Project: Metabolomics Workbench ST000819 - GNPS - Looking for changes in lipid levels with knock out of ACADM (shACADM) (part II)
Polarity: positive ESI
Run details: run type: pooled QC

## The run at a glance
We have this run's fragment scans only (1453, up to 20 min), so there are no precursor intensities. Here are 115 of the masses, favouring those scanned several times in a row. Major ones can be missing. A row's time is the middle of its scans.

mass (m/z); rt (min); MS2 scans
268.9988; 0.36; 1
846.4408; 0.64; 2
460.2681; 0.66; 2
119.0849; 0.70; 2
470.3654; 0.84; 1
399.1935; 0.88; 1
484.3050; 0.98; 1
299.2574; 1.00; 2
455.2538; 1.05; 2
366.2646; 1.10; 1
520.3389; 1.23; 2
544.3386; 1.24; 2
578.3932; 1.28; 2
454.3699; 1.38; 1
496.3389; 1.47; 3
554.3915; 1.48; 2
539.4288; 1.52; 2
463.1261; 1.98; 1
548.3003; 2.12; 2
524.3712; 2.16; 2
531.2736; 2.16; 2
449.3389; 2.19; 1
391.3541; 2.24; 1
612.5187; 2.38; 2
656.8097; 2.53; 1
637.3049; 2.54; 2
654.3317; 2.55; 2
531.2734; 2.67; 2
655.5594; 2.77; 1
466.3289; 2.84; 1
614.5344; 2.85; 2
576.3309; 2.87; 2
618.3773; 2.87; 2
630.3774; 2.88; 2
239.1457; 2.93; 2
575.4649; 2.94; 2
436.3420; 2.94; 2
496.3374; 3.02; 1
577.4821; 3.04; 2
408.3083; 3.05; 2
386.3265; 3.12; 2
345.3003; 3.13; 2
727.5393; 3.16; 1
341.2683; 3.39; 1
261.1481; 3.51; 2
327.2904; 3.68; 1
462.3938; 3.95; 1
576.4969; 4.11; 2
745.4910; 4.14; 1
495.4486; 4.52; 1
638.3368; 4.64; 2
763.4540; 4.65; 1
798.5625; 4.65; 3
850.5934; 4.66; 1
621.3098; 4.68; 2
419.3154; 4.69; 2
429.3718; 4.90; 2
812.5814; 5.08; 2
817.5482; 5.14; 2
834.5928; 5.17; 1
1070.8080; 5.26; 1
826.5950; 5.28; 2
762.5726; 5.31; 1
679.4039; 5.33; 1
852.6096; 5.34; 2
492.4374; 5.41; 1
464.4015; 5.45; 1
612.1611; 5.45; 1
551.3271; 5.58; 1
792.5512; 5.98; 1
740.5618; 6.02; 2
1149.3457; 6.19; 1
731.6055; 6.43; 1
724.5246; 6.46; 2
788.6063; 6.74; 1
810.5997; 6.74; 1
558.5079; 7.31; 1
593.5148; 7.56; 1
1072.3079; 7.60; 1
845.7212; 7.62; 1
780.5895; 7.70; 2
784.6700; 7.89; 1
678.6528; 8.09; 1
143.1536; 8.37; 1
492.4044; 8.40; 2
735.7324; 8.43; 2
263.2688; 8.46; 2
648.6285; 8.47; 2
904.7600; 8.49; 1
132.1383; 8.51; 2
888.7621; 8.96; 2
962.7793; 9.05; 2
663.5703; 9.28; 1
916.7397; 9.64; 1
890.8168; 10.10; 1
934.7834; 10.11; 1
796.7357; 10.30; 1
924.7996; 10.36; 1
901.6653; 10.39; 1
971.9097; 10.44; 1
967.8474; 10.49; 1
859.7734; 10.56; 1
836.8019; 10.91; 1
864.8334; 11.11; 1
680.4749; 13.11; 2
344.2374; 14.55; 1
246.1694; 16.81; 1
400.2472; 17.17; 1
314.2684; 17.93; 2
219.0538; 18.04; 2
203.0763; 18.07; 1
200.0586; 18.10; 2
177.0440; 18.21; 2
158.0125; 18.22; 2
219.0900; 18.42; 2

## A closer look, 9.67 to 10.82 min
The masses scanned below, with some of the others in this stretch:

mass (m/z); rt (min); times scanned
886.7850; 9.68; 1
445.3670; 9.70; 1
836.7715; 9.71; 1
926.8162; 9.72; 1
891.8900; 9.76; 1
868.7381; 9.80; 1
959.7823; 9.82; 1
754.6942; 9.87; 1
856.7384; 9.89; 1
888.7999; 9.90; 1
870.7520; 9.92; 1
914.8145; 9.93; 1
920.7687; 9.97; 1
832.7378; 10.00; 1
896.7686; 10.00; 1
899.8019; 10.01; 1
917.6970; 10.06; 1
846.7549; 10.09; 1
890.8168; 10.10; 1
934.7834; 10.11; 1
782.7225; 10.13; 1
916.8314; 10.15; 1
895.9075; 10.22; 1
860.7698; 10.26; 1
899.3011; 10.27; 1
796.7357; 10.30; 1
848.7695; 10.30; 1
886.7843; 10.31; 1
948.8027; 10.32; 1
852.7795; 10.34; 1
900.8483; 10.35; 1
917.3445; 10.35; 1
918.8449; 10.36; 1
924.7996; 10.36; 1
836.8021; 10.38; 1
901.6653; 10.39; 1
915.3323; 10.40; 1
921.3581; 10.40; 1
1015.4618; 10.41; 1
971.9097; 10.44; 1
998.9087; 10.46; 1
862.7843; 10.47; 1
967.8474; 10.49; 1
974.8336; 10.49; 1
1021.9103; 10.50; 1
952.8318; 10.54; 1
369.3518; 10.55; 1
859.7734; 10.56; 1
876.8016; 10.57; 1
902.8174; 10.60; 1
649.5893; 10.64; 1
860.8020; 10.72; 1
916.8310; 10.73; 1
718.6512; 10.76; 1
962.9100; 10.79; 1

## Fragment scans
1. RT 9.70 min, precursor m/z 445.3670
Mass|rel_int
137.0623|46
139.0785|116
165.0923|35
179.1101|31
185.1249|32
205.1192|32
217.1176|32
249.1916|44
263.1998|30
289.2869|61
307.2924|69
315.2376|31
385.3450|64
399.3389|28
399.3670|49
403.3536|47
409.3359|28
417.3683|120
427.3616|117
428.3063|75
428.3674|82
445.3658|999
Best ion formula, uncertain: C29H49O3+.

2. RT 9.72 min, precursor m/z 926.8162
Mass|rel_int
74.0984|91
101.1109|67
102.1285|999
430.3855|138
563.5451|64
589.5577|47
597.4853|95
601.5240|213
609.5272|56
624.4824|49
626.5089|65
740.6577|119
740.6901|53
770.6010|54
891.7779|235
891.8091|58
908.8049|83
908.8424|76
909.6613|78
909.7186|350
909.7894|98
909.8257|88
The ion is C59H108NO6+.
Peaks:
909.7894: C59H105O6+ (loss of NH3)
908.8049: C59H106NO5+ (loss of H2O)
891.7779: C59H103O5+ (loss of H2O + NH3)
740.6901: C49H90NO3+
740.6577: C48H86NO4+
609.5272: C41H69O3+
597.4853: C39H65O4+
589.5577: C39H73O3+

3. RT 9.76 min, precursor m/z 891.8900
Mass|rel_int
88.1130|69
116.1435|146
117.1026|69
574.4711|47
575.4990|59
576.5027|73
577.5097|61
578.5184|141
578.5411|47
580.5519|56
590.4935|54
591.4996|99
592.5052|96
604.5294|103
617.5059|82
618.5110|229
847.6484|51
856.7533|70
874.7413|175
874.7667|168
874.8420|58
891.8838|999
Small ions: 117.1026 C5H13N2O+, 116.1435 C7H18N+. Formula: undetermined. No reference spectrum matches.

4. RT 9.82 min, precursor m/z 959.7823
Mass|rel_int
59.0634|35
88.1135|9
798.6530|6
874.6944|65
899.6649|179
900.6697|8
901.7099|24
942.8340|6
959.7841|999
The ion is C61H103N2O6+. This ion alone may not settle the call.

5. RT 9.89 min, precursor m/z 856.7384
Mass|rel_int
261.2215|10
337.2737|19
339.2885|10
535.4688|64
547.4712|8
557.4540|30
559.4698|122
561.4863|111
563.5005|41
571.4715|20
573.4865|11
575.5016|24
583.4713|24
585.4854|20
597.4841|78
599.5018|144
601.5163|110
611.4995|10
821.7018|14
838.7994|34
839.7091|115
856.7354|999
Lipid: TG 51:5 (C54H94O6, [M+NH4]+).
Peaks:
856.7354: precursor
839.7091: C54H95O6+ (loss of NH3)
821.7018: C54H93O5+ (loss of H2O + NH3)
601.5163: C39H69O4+
599.5018: C39H67O4+
585.4854: C38H65O4+
583.4713: C38H63O4+
575.5016: C37H67O4+
573.4865: C37H65O4+
571.4715: C37H63O4+
563.5005: C36H67O4+
561.4863: C36H65O4+
559.4698: C36H63O4+
557.4540: C36H61O4+
547.4712: C35H63O4+
339.2885: C21H39O3+
337.2737: C21H37O3+
261.2215: C18H29O+

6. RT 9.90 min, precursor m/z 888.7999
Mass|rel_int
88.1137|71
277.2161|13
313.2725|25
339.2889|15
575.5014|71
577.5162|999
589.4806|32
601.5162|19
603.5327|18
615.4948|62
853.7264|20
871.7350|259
Likely formula C56H102O6 ([M+NH4]+, ion C56H106NO6+).
Peaks:
577.5162: C37H69O4+
575.5014: C37H67O4+

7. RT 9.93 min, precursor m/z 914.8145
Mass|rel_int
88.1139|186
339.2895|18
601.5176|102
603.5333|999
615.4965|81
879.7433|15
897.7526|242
Likely formula C58H104O6 ([M+NH4]+, ion C58H108NO6+). Class: Glycerolipids.
Peaks:
615.4965: C39H67O5+
603.5333: C39H71O4+
601.5176: C39H69O4+

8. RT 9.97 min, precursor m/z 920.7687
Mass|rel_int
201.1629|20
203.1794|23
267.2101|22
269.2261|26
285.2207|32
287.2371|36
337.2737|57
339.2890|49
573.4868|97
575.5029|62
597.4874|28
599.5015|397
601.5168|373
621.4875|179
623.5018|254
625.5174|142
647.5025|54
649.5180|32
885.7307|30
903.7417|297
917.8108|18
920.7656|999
Lipid: TG 56:8 (C59H98O6, [M+NH4]+).
Peaks:
920.7656: precursor
903.7417: C59H99O6+ (loss of NH3)
885.7307: C59H97O5+ (loss of H2O + NH3)
649.5180: C43H69O4+
647.5025: C43H67O4+
625.5174: C41H69O4+
623.5018: C41H67O4+
621.4875: C41H65O4+
601.5168: C39H69O4+
599.5015: C39H67O4+
597.4874: C39H65O4+
575.5029: C37H67O4+
573.4868: C37H65O4+
339.2890: C21H39O3+
337.2737: C21H37O3+
287.2371: C20H31O+
285.2207: C20H29O+
269.2261: C20H29+
267.2101: C20H27+
203.1794: C15H23+
201.1629: C15H21+

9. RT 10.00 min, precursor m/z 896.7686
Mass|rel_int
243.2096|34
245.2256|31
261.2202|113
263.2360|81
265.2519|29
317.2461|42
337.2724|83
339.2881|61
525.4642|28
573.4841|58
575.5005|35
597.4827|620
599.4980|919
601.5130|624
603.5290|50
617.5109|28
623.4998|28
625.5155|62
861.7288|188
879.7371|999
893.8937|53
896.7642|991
[M+NH4]+ of TG 54:6, C57H98O6 (rule-based lipid annotation).
Peaks:
896.7642: precursor
861.7288: C57H97O5+ (loss of H2O + NH3)
339.2881: C21H39O3+
337.2724: C21H37O3+
317.2461: C21H33O2+
263.2360: C18H31O+
261.2202: C18H29O+

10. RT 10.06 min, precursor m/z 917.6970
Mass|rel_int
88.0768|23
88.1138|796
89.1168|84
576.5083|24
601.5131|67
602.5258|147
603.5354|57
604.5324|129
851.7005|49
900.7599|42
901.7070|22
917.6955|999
Elutes with scan 9, and the two masses fit one molecule, C57H98O6, as [M+NH4]+ there and [M+K]+ here. That would make the ion C57H98KO6+.

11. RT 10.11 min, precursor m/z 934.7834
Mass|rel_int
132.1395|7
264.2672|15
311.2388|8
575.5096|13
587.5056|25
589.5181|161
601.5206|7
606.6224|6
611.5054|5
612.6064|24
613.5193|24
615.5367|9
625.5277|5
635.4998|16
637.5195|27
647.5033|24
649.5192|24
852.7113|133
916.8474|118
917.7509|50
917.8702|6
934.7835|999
The ion is C60H104NO6+.
Peaks:
934.7835: precursor
852.7113: C54H94NO6+ (loss of C6H10)
649.5192: C43H69O4+
647.5033: C43H67O4+
637.5195: C42H69O4+
615.5367: C40H71O4+
613.5193: C40H69O4+
612.6064: C42H78NO+
601.5206: C39H69O4+
589.5181: C38H69O4+
587.5056: C38H67O4+
311.2388: C22H31O+
264.2672: C18H34N+

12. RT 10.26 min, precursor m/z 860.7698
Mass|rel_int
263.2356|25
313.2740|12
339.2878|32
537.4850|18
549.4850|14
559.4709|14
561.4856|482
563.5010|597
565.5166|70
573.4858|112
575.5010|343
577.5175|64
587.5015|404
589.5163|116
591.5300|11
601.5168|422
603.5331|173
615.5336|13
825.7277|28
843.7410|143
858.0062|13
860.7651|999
Level 3: TG 51:3 | C54H98O6 | [M+NH4]+. Sum composition; the individual chains are not resolved.
Peaks:
860.7651: precursor
843.7410: C54H99O6+ (loss of NH3)
603.5331: C39H71O4+
601.5168: C39H69O4+
589.5163: C38H69O4+
587.5015: C38H67O4+
577.5175: C37H69O4+
575.5010: C37H67O4+
573.4858: C37H65O4+
565.5166: C36H69O4+
563.5010: C36H67O4+
561.4856: C36H65O4+
339.2878: C21H39O3+
263.2356: C18H31O+

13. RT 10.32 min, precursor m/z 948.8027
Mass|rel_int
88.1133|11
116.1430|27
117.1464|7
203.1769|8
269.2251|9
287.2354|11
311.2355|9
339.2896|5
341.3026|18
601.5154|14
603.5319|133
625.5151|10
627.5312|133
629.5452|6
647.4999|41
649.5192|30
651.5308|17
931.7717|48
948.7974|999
The ion is C61H106NO6+.
Peaks:
948.7974: precursor
931.7717: C61H103O6+ (loss of NH3)
649.5192: C43H69O4+
647.4999: C43H67O4+
627.5312: C41H71O4+
603.5319: C39H71O4+
311.2355: C22H31O+
287.2354: C20H31O+
269.2251: C20H29+

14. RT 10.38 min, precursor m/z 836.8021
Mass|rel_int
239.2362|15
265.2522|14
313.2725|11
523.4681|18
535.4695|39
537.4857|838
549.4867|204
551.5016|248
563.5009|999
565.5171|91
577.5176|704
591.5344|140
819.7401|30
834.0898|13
Best ion formula, uncertain: C53H106NO5+.

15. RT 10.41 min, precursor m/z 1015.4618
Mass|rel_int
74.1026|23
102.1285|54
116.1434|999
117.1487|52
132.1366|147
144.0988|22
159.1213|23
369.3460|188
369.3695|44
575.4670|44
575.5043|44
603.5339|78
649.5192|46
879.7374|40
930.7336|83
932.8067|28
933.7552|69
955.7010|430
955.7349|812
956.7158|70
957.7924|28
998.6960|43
Small ions: 116.1434 C7H18N+, 102.1285 C6H16N+. Formula: undetermined. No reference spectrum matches.

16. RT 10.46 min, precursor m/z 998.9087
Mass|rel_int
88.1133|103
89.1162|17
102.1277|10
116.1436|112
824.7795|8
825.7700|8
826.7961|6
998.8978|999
Small ions: 116.1436 C7H18N+, 102.1277 C6H16N+. Formula: undetermined. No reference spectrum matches.

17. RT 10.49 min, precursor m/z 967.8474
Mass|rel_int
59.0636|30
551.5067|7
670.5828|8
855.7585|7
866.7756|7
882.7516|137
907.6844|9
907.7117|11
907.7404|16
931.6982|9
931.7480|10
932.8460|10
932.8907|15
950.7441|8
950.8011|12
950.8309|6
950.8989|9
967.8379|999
Best ion formula, uncertain: C61H111N2O6+. This ion alone may not settle the call.
Peaks:
967.8379: precursor
882.7516: C56H100NO6+ (loss of C5H11N)
866.7756: C60H100NO2+

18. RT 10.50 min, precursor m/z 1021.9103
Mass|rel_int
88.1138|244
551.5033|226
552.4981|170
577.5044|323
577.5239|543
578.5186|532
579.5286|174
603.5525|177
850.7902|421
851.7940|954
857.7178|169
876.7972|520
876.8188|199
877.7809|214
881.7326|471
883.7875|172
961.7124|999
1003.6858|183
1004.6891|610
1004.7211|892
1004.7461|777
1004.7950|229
Formula: undetermined. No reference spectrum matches.

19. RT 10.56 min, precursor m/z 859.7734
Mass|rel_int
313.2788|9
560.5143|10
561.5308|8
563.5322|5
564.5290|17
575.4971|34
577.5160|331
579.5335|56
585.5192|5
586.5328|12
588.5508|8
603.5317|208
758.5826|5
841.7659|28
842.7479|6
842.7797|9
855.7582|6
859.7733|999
Likely formula C55H102O6 ([M+H]+, ion C55H103O6+).
Peaks:
859.7733: precursor
841.7659: C55H101O5+ (loss of H2O)
603.5317: C39H71O4+
579.5335: C37H71O4+
577.5160: C37H69O4+

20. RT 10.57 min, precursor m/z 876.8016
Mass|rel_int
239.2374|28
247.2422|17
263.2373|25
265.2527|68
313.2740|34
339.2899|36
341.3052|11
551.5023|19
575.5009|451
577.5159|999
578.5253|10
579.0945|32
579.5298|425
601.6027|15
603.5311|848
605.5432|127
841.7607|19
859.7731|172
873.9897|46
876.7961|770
Elutes with scan 19, and the two masses fit one molecule, C55H102O6, as [M+H]+ there and [M+NH4]+ here. [M+NH4]+ of TG 52:2, C55H102O6 (rule-based lipid annotation).
Peaks:
876.7961: precursor
859.7731: C55H103O6+ (loss of NH3)
577.5159: C37H69O4+
575.5009: C37H67O4+
265.2527: C18H33O+

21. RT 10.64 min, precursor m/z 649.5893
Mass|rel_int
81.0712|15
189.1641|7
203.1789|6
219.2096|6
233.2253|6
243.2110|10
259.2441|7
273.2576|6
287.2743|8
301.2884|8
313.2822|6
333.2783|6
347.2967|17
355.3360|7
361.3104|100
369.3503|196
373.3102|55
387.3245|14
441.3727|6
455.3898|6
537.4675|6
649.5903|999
A weak lead: CE 18:2, C45H76O2, [M+H]+.
Peaks:
649.5903: precursor
387.3245: C26H43O2+
373.3102: C25H41O2+
369.3503: C27H45+
361.3104: C24H41O2+
287.2743: C21H35+
243.2110: C18H27+

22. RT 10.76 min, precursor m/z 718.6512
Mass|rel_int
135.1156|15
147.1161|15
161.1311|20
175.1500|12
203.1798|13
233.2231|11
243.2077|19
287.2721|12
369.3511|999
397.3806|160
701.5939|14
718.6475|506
Fragments are those of a cholesteryl ester. Mass fits CE 22:4, C49H80O2, as [M+NH4]+. The chain is known only by its carbons and double bonds.
Peaks:
718.6475: precursor
369.3511: C27H45+

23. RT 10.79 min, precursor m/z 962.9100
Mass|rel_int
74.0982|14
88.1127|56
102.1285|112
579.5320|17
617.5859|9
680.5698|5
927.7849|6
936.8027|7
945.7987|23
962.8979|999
Small ions: 102.1285 C6H16N+, 88.1127 C5H14N+. Formula: undetermined. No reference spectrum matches.

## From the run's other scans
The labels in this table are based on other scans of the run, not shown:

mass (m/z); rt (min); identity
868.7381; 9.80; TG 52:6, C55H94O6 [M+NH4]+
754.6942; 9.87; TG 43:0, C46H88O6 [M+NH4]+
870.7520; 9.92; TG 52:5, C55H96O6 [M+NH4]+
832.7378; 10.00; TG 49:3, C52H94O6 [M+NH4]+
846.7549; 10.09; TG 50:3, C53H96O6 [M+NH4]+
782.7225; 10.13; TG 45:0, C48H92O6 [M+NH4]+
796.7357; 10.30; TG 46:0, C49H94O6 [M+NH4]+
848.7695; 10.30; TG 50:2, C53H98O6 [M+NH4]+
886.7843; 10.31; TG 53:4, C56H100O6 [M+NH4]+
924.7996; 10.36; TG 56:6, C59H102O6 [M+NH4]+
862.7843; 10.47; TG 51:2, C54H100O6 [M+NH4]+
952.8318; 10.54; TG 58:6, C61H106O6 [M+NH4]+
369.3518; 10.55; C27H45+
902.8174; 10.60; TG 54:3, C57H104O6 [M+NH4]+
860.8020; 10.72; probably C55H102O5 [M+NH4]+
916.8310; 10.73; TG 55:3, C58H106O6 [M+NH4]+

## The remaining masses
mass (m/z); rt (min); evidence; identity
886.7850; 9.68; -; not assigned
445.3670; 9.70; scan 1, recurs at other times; tentatively C29H49O3+ (perhaps background, or a peak's tail)
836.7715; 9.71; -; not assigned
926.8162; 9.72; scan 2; C59H108NO6+
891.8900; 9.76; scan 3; not assigned
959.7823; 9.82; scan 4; probably C61H103N2O6+
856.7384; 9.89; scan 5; TG 51:5, C54H94O6 [M+NH4]+
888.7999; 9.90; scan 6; probably C56H102O6 [M+NH4]+
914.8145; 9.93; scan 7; probably C58H104O6 [M+NH4]+
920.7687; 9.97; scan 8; TG 56:8, C59H98O6 [M+NH4]+
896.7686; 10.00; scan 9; TG 54:6, C57H98O6 [M+NH4]+
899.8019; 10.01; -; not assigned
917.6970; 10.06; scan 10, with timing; probably [M+K]+ of the molecule that gives 896.7686 (TG 54:6)
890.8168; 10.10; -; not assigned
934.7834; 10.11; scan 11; C60H104NO6+
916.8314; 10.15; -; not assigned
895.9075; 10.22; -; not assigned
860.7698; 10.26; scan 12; TG 51:3, C54H98O6 [M+NH4]+
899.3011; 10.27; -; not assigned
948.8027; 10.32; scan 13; C61H106NO6+
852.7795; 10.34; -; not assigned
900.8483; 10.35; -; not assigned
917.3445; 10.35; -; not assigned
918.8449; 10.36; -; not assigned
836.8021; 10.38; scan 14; tentatively C53H106NO5+
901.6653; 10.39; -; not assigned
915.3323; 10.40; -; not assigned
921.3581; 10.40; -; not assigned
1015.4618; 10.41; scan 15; not assigned
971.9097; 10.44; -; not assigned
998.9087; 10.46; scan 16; not assigned
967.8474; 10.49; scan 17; tentatively C61H111N2O6+
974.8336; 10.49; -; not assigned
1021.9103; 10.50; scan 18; not assigned
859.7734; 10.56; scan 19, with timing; probably [M+H]+ of the molecule that gives 876.8016 (TG 52:2)
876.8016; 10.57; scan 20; TG 52:2, C55H102O6 [M+NH4]+
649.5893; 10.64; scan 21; tentatively CE 18:2, C45H76O2 [M+H]+
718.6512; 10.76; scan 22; CE 22:4, C49H80O2 [M+NH4]+
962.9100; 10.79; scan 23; not assigned

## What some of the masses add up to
- At 10.00 min, 2 masses probably come from one molecule, TG 54:6 (C57H98O6): 896.7686 [M+NH4]+ and 917.6970 [M+K]+.
- At 10.57 min, 2 masses probably come from one molecule, TG 52:2 (C55H102O6): 876.8016 [M+NH4]+ and 859.7734 [M+H]+.